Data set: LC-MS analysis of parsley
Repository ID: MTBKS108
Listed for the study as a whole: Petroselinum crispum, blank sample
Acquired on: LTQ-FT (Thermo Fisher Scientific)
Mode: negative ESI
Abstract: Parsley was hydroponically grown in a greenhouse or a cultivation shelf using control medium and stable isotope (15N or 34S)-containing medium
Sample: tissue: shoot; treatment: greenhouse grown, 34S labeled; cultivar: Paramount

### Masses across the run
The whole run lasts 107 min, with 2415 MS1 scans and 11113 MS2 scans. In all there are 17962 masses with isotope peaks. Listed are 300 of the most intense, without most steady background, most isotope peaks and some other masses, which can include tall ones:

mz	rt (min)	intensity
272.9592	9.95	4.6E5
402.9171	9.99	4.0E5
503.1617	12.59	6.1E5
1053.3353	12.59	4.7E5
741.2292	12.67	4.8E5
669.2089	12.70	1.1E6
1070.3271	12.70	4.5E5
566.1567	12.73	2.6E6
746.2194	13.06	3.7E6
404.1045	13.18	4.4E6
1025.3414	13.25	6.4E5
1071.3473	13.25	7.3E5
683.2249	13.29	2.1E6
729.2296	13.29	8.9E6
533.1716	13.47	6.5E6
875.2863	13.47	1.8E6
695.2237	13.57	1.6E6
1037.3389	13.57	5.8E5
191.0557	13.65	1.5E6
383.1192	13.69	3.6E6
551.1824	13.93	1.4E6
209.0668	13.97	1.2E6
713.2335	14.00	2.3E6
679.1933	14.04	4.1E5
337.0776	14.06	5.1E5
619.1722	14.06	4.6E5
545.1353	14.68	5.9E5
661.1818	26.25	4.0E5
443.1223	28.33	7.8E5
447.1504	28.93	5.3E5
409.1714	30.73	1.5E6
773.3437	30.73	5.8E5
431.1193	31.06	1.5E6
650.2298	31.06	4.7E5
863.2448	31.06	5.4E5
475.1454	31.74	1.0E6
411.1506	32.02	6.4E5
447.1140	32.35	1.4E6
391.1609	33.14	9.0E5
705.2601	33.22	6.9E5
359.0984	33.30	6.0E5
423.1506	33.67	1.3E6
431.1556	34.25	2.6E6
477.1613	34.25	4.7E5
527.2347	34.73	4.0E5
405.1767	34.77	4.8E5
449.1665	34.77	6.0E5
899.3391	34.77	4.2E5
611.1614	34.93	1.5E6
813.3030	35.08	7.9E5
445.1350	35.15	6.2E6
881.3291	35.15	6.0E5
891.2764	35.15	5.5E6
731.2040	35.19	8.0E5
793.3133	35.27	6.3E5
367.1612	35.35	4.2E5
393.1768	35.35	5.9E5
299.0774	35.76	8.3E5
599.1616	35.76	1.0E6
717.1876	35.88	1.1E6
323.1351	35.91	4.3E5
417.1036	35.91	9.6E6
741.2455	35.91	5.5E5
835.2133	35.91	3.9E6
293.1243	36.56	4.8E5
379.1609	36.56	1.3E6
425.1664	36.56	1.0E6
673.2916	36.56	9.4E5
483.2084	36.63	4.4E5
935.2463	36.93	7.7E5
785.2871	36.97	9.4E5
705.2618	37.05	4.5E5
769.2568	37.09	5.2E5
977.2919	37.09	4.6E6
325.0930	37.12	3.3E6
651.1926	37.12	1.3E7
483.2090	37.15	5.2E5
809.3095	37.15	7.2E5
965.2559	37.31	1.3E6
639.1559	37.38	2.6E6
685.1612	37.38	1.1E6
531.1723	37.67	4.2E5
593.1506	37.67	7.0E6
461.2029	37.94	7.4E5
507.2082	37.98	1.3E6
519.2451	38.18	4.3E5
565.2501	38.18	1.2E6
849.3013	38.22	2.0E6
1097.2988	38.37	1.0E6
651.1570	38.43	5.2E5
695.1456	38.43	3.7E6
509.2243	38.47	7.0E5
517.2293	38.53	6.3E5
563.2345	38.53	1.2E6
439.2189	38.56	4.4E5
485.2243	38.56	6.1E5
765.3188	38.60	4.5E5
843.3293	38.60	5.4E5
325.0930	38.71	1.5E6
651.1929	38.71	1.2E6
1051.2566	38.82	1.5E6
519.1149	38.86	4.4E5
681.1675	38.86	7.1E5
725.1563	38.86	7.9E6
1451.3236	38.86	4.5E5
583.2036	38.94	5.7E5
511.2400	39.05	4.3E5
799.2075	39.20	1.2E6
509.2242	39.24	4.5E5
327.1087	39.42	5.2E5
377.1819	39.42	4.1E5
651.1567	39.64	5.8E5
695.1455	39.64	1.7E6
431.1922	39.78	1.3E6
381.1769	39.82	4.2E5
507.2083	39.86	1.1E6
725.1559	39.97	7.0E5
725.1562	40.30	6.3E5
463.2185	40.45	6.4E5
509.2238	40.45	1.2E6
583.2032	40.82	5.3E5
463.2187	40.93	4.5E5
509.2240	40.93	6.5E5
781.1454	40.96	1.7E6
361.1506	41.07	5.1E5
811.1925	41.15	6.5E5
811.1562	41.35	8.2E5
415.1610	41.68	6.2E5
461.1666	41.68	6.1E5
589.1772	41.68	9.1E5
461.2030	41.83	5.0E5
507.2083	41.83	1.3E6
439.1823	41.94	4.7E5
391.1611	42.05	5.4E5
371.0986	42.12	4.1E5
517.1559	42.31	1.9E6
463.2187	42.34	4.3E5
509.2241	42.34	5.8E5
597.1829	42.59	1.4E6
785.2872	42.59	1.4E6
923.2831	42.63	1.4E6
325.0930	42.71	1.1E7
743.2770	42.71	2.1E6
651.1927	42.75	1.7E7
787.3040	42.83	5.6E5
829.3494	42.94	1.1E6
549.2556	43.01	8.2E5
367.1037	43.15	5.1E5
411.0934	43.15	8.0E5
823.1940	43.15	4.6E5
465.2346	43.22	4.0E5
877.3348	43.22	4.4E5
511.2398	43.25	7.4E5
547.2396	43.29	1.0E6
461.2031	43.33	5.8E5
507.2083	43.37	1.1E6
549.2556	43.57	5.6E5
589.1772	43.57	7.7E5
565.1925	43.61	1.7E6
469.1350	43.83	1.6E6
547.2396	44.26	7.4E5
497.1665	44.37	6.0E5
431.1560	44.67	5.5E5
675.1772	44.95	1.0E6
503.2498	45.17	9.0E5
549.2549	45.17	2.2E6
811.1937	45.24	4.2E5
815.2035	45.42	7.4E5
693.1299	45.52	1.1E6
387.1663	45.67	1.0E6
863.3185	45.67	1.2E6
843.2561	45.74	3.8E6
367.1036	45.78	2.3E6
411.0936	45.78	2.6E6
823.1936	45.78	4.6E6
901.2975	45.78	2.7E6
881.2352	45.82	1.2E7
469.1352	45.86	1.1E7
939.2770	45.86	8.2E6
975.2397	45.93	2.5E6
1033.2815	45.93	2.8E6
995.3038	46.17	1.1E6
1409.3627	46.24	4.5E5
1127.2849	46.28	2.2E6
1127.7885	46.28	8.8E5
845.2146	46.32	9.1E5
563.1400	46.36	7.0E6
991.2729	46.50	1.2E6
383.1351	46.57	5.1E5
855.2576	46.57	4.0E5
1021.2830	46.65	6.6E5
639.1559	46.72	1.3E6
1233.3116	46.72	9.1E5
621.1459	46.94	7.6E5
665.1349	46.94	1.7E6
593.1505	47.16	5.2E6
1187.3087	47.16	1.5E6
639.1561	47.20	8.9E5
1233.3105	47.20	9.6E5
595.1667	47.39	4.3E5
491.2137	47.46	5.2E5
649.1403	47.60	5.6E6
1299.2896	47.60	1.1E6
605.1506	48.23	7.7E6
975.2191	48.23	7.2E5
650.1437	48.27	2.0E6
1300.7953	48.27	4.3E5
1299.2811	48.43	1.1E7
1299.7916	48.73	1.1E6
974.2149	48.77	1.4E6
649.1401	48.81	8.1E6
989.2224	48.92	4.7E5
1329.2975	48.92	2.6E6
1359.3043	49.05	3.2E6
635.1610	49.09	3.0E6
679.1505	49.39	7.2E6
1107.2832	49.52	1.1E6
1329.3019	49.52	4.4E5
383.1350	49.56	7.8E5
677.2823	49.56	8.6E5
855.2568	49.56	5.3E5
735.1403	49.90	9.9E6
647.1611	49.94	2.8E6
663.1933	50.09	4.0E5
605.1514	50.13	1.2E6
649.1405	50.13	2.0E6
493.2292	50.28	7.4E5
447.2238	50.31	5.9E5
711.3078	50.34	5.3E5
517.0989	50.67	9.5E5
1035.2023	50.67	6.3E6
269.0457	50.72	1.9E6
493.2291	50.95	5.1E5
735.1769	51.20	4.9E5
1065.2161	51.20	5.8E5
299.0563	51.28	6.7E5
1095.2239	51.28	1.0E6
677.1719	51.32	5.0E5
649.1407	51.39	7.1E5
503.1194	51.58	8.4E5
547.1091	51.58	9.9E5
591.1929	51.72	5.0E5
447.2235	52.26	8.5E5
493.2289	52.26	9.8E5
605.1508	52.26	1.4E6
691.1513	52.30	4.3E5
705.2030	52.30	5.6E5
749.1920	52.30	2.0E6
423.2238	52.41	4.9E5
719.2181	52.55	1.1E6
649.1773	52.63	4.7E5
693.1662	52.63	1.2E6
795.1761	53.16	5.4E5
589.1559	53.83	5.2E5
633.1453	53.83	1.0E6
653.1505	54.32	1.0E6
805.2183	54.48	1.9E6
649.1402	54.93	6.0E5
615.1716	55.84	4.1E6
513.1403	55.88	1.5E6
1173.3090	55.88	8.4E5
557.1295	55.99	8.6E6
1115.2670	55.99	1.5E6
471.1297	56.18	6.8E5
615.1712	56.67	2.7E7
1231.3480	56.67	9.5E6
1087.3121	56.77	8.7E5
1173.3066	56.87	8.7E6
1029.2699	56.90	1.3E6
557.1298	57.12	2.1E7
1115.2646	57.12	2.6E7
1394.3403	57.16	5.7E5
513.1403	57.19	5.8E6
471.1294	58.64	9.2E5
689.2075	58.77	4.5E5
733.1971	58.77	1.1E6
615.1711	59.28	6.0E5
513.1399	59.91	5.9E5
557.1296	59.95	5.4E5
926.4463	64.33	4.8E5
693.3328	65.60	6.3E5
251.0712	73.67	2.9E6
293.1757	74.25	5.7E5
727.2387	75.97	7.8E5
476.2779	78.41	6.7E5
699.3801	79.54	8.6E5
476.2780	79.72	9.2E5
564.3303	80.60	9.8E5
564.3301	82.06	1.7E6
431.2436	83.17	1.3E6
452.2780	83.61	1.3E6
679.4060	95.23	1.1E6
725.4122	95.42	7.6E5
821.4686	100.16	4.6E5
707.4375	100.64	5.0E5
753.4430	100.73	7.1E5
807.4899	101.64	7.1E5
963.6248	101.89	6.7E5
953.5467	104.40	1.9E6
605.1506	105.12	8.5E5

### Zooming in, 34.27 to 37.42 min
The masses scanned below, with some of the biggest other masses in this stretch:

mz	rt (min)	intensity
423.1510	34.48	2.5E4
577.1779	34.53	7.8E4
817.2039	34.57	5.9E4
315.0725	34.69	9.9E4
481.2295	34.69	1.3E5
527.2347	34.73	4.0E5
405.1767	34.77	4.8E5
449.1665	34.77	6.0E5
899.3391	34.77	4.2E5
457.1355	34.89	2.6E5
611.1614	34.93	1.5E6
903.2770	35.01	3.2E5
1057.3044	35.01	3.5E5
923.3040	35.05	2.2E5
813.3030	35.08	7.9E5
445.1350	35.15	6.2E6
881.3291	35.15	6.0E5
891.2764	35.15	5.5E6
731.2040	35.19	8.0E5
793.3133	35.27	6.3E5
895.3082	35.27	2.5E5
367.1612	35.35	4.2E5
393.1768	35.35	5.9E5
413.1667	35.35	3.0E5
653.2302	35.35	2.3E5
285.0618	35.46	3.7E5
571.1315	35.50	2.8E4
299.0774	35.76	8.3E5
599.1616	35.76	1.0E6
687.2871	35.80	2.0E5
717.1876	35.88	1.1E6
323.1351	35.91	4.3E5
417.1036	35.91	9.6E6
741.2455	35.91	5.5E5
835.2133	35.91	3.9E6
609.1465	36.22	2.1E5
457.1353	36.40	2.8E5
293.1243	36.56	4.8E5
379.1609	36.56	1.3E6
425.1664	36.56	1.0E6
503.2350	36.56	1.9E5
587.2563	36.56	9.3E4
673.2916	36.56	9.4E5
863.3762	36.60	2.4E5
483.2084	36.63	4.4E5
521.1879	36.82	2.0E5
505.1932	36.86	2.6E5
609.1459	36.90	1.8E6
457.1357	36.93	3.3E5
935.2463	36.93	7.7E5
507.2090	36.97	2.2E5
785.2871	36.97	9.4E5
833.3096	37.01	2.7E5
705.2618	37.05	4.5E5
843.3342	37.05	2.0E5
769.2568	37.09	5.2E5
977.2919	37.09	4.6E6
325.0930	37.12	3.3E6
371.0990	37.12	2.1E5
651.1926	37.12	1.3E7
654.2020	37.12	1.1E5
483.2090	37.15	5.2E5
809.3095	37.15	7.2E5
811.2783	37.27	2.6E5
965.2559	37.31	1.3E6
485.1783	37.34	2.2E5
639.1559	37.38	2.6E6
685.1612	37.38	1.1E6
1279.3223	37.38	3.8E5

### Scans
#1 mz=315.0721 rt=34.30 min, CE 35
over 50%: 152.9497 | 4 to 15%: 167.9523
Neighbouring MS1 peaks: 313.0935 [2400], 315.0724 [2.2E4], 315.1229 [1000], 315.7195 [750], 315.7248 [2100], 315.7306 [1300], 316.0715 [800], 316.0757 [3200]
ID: Ion formula probably C15H12FN4OS-. This scan alone may not settle the call. Much of the strong signal is not assigned to this ion.

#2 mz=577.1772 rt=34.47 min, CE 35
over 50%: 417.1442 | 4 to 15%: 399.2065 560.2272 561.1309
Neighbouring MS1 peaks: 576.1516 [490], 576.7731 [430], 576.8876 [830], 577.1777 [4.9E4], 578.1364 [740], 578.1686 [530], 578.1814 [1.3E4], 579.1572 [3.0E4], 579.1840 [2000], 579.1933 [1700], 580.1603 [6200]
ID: Ion formula probably C24H33O16-.

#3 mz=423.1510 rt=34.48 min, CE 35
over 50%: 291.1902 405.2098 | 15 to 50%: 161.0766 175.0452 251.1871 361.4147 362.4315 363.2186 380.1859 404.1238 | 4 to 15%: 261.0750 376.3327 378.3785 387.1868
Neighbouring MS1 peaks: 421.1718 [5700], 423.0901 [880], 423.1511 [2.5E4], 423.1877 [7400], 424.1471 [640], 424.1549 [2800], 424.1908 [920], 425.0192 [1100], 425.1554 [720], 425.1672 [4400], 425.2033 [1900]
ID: Ion formula probably C17H27O12-. This scan alone may not settle the call. Much of the strong signal is not assigned to this ion.

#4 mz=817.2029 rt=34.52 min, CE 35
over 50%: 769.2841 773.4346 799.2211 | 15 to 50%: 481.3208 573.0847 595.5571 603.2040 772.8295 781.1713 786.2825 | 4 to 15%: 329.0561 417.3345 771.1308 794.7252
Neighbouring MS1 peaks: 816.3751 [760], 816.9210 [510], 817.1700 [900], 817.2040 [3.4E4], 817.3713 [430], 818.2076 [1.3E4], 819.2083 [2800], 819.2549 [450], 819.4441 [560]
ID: Ion formula probably C34H41O23-. This scan alone may not settle the call. Much of the strong signal is not assigned to this ion.

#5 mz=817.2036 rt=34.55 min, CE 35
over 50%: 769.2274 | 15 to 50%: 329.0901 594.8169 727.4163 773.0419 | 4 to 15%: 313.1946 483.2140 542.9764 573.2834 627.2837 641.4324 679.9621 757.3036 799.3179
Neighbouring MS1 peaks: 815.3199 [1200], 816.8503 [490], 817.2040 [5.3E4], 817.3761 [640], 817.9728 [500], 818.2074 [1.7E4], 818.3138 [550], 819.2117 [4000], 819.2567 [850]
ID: Ion formula probably C34H41O23-. This scan alone may not settle the call. Much of the strong signal is not assigned to this ion.

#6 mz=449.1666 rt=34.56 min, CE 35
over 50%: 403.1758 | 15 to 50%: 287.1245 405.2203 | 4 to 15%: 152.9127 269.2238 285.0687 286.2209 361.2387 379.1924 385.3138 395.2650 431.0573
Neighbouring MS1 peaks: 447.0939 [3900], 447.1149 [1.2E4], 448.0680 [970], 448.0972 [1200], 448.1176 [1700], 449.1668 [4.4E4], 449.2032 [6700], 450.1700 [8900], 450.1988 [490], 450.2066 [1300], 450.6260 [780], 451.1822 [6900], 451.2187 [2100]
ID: Ion formula probably C19H29O12-. This scan alone may not settle the call. Much of the strong signal is not assigned to this ion.

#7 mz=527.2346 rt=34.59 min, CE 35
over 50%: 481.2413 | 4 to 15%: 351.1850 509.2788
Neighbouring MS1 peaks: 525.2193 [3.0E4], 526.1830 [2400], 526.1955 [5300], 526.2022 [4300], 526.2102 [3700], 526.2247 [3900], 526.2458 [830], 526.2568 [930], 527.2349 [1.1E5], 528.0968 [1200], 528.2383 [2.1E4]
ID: Ion formula probably C22H39O14-. This scan alone may not settle the call. Much of the strong signal is not assigned to this ion.

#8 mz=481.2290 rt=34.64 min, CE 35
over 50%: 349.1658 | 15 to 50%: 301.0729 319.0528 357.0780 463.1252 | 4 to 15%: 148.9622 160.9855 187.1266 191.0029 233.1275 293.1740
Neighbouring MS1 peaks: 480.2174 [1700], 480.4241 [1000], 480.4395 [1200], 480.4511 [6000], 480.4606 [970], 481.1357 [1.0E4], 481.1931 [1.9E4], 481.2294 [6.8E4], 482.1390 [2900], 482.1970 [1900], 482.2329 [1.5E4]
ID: Ion formula probably C21H37O12-. This scan alone may not settle the call.
Chance of each structure for C21H38O12 [M-H]-:
CC(C)(O)C1CCC(C)(OC2OC(COC3OCC(O)C(O)C3O)C(O)C(O)C2O)C(O)C1, p=12%
not listed, p=88%
Peak formulas, by exact mass:
349.1658 = C19H25O6-

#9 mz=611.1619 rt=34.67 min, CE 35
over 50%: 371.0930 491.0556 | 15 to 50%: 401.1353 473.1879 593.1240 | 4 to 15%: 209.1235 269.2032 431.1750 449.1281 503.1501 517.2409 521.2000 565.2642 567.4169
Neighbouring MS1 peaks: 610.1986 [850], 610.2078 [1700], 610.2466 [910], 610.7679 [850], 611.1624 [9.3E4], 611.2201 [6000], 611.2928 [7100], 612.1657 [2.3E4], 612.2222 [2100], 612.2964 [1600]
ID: Ion formula probably C27H31O16-. This scan alone may not settle the call. Much of the strong signal is not assigned to this ion.

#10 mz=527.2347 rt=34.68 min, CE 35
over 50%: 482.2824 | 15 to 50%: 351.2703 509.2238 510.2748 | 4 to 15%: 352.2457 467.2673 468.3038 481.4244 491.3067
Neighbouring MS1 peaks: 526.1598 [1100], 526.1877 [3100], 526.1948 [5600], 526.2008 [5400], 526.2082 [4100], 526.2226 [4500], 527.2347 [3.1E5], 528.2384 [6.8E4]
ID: Ion formula probably C22H39O14-. This scan alone may not settle the call. Much of the strong signal is not assigned to this ion.

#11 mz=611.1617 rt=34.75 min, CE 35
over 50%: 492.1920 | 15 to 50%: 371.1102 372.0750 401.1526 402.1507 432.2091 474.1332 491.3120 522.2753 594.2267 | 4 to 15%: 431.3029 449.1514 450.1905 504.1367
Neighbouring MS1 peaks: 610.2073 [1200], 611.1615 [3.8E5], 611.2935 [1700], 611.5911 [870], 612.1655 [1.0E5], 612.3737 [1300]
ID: Ion formula probably C27H31O16-. This scan alone may not settle the call. Much of the strong signal is not assigned to this ion.

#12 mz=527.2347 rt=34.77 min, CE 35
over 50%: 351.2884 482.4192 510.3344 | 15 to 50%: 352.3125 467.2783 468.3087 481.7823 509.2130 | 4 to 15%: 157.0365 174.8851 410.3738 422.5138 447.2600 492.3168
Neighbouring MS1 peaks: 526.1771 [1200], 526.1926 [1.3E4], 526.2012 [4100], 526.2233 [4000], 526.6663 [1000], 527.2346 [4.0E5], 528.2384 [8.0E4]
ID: Ion formula probably C22H39O14-. Much of the strong signal is not assigned to this ion.

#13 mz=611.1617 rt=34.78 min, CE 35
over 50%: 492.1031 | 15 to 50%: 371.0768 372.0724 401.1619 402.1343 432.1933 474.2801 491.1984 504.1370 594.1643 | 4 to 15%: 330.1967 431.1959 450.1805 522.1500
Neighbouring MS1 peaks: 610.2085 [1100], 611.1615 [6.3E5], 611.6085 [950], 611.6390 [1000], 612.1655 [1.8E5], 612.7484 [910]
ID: Ion formula probably C27H31O16-. This scan alone may not settle the call.

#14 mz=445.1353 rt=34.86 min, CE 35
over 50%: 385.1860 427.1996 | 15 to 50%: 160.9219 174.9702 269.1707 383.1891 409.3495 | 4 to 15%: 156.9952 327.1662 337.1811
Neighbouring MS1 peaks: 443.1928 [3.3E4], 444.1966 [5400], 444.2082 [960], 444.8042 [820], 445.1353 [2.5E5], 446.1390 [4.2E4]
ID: Ion formula probably C19H25O12-. This scan alone may not settle the call. Much of the strong signal is not assigned to this ion.

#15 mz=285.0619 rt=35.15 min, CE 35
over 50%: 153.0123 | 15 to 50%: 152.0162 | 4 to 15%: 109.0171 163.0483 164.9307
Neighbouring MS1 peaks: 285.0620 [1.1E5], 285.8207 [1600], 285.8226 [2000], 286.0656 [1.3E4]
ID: Formula C10H14ClF3N2O2 ([M-H]-), rings plus double bonds: 3. No structure assigned.
Peak formulas, by exact mass:
109.0171 = C2H6ClN2O- (C8H7F3O lost)
163.0483 = C6H6F3N2- (C4H7ClO2 lost)

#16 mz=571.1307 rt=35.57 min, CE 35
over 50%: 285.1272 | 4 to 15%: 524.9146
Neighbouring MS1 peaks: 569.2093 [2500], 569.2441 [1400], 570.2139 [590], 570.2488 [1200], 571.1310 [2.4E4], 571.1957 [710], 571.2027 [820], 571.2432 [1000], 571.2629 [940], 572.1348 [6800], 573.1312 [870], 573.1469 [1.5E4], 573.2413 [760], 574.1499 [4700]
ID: No annotation.

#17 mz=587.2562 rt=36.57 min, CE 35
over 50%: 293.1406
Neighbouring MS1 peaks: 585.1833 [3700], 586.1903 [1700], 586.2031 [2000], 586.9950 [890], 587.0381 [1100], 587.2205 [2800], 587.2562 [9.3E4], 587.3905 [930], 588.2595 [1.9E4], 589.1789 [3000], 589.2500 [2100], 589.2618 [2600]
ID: Tentative formulas, best first: C25H39N4O12- 0.19.

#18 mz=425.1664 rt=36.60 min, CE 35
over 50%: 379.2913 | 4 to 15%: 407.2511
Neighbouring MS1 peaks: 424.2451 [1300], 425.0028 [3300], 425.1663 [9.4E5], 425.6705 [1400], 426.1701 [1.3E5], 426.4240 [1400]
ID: Composition C17H29O12-; not identified further. This scan alone may not settle the call. Much of the strong signal is not assigned to this ion.

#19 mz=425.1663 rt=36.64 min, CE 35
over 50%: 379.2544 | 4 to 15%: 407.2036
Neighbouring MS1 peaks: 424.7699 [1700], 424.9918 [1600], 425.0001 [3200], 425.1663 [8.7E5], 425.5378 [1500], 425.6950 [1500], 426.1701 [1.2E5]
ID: Composition C17H29O12-; not identified further. This scan alone may not settle the call. Much of the strong signal is not assigned to this ion.

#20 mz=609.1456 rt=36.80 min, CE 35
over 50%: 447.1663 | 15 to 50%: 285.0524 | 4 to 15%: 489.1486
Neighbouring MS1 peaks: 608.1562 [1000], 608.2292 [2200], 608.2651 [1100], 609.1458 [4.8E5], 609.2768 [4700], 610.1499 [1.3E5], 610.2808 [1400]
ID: Composition C27H29O16-; not identified further. This scan alone may not settle the call.
Peak formulas, by exact mass:
447.1663 = C23H27O9- (C4H2O7 lost)

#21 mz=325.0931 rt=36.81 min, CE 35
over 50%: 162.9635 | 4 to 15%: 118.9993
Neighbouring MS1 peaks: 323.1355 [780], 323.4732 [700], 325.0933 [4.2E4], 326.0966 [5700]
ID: Ion formula probably C15H17O8-. This scan alone may not settle the call. Much of the strong signal is not assigned to this ion.

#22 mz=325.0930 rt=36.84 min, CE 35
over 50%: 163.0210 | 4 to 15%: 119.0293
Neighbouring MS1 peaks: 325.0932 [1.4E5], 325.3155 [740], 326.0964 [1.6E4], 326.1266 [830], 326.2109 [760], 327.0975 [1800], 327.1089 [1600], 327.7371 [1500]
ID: Ion formula probably C15H17O8-. This scan alone may not settle the call. Much of the strong signal is not assigned to this ion.

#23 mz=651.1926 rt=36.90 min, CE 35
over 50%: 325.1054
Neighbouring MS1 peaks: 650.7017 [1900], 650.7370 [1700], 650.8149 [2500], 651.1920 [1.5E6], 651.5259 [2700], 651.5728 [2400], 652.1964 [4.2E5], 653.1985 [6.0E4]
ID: Ion formula probably C30H35O16-. This scan alone may not settle the call.

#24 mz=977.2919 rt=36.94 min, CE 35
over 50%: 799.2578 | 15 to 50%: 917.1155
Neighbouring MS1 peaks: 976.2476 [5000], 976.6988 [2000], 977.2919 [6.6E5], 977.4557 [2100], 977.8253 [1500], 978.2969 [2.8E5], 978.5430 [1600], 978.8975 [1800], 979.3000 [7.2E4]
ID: Ion formula probably C45H53O24-. This scan alone may not settle the call.
Peak formulas, by exact mass:
799.2578 = C43H43O15-

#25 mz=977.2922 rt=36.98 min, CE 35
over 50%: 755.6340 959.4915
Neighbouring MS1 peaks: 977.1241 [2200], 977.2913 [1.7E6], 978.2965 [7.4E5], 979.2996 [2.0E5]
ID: Ion formula probably C45H53O24-. This scan alone may not settle the call. Much of the strong signal is not assigned to this ion.

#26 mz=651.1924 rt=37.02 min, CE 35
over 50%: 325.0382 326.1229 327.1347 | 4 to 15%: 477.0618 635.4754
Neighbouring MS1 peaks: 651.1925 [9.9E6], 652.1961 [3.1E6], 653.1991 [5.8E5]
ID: Ion formula probably C30H35O16-. This scan alone may not settle the call.

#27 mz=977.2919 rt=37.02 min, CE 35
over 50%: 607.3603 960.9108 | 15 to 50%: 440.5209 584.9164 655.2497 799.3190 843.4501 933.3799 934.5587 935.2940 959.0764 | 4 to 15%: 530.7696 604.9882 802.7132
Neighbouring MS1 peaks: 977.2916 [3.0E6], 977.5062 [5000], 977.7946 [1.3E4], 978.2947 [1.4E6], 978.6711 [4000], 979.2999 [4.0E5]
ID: Ion C45H53O24-, likely [M-H]- of C45H54O24; structure open. Much of the strong signal is not assigned to this ion.

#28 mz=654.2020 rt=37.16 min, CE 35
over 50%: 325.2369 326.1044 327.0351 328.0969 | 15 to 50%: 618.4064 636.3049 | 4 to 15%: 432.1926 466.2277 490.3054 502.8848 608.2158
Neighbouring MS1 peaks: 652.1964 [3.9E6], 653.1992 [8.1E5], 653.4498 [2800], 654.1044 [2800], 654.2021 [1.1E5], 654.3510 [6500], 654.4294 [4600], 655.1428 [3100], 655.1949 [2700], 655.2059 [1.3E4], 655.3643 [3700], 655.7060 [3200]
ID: Unknown.

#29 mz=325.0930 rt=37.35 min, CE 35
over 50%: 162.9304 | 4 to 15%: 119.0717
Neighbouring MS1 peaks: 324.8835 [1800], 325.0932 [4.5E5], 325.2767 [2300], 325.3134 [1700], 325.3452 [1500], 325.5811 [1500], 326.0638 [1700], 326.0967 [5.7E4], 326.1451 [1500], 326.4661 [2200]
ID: Ion formula probably C15H17O8-. This scan alone may not settle the call. Much of the strong signal is not assigned to this ion.

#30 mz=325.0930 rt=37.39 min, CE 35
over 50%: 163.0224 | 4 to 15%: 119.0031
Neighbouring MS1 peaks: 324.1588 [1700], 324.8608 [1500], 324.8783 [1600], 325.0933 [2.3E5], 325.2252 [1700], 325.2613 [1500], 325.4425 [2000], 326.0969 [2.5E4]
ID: Ion formula probably C15H17O8-. This scan alone may not settle the call. Much of the strong signal is not assigned to this ion.

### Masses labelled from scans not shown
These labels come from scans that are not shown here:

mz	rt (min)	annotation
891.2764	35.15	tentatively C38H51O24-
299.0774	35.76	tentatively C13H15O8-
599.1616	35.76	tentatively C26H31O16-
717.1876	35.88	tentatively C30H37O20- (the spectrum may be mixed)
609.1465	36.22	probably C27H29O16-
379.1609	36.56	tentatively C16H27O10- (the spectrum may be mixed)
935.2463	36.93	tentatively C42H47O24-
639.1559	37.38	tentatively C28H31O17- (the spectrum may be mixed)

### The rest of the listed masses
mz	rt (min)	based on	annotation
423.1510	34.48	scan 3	tentatively C17H27O12- (the spectrum may be mixed)
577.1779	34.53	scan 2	tentatively C24H33O16-
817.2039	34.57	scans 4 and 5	tentatively C34H41O23- (the spectrum may be mixed)
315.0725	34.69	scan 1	tentatively C15H12FN4OS- (the spectrum may be mixed)
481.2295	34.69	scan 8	tentatively C21H37O12-
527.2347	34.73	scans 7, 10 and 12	tentatively C22H39O14- (the spectrum may be mixed)
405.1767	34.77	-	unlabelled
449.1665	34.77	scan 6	tentatively C19H29O12- (the spectrum may be mixed)
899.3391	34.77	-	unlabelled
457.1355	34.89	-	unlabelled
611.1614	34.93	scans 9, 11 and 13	tentatively C27H31O16- (the spectrum may be mixed)
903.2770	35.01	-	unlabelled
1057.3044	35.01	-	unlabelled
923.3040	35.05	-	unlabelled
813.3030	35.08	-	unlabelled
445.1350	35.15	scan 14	tentatively C19H25O12- (the spectrum may be mixed)
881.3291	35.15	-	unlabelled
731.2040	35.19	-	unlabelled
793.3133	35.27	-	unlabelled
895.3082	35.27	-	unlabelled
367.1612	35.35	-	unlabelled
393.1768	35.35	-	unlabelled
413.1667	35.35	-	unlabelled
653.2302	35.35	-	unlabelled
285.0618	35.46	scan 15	probably C10H14ClF3N2O2 [M-H]-
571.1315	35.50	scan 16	unlabelled
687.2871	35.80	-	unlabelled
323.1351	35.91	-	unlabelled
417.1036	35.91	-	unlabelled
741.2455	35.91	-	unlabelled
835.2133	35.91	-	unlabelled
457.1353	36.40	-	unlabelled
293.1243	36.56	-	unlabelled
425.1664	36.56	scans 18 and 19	probably C17H29O12- (the spectrum may be mixed)
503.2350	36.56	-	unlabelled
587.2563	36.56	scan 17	unlabelled
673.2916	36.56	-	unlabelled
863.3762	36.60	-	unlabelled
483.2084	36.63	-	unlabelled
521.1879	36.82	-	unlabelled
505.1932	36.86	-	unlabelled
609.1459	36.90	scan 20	probably C27H29O16-
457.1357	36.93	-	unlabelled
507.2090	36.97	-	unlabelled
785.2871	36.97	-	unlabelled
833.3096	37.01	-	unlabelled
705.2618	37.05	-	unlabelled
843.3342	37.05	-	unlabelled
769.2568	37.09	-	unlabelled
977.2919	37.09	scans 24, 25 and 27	probably C45H54O24 [M-H]- (the spectrum may be mixed)
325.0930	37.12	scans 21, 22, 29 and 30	tentatively C15H17O8- (the spectrum may be mixed)
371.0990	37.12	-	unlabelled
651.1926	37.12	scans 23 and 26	tentatively C30H35O16-
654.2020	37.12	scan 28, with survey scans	probably an isotope peak of 651.1926
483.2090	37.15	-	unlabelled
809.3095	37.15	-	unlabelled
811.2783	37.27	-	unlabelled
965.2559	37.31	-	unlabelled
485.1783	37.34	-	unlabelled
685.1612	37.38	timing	probably [M+HCOO]- of the molecule that gives 639.1559 (tentatively C28H32O17)
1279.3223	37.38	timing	probably [2M-H]- of the molecule that gives 639.1559 (tentatively C28H32O17)

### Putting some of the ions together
- At 37.38 min, 3 masses probably come from one molecule, C28H32O17: 639.1559 [M-H]-, 685.1612 [M+HCOO]- and 1279.3223 [2M-H]-.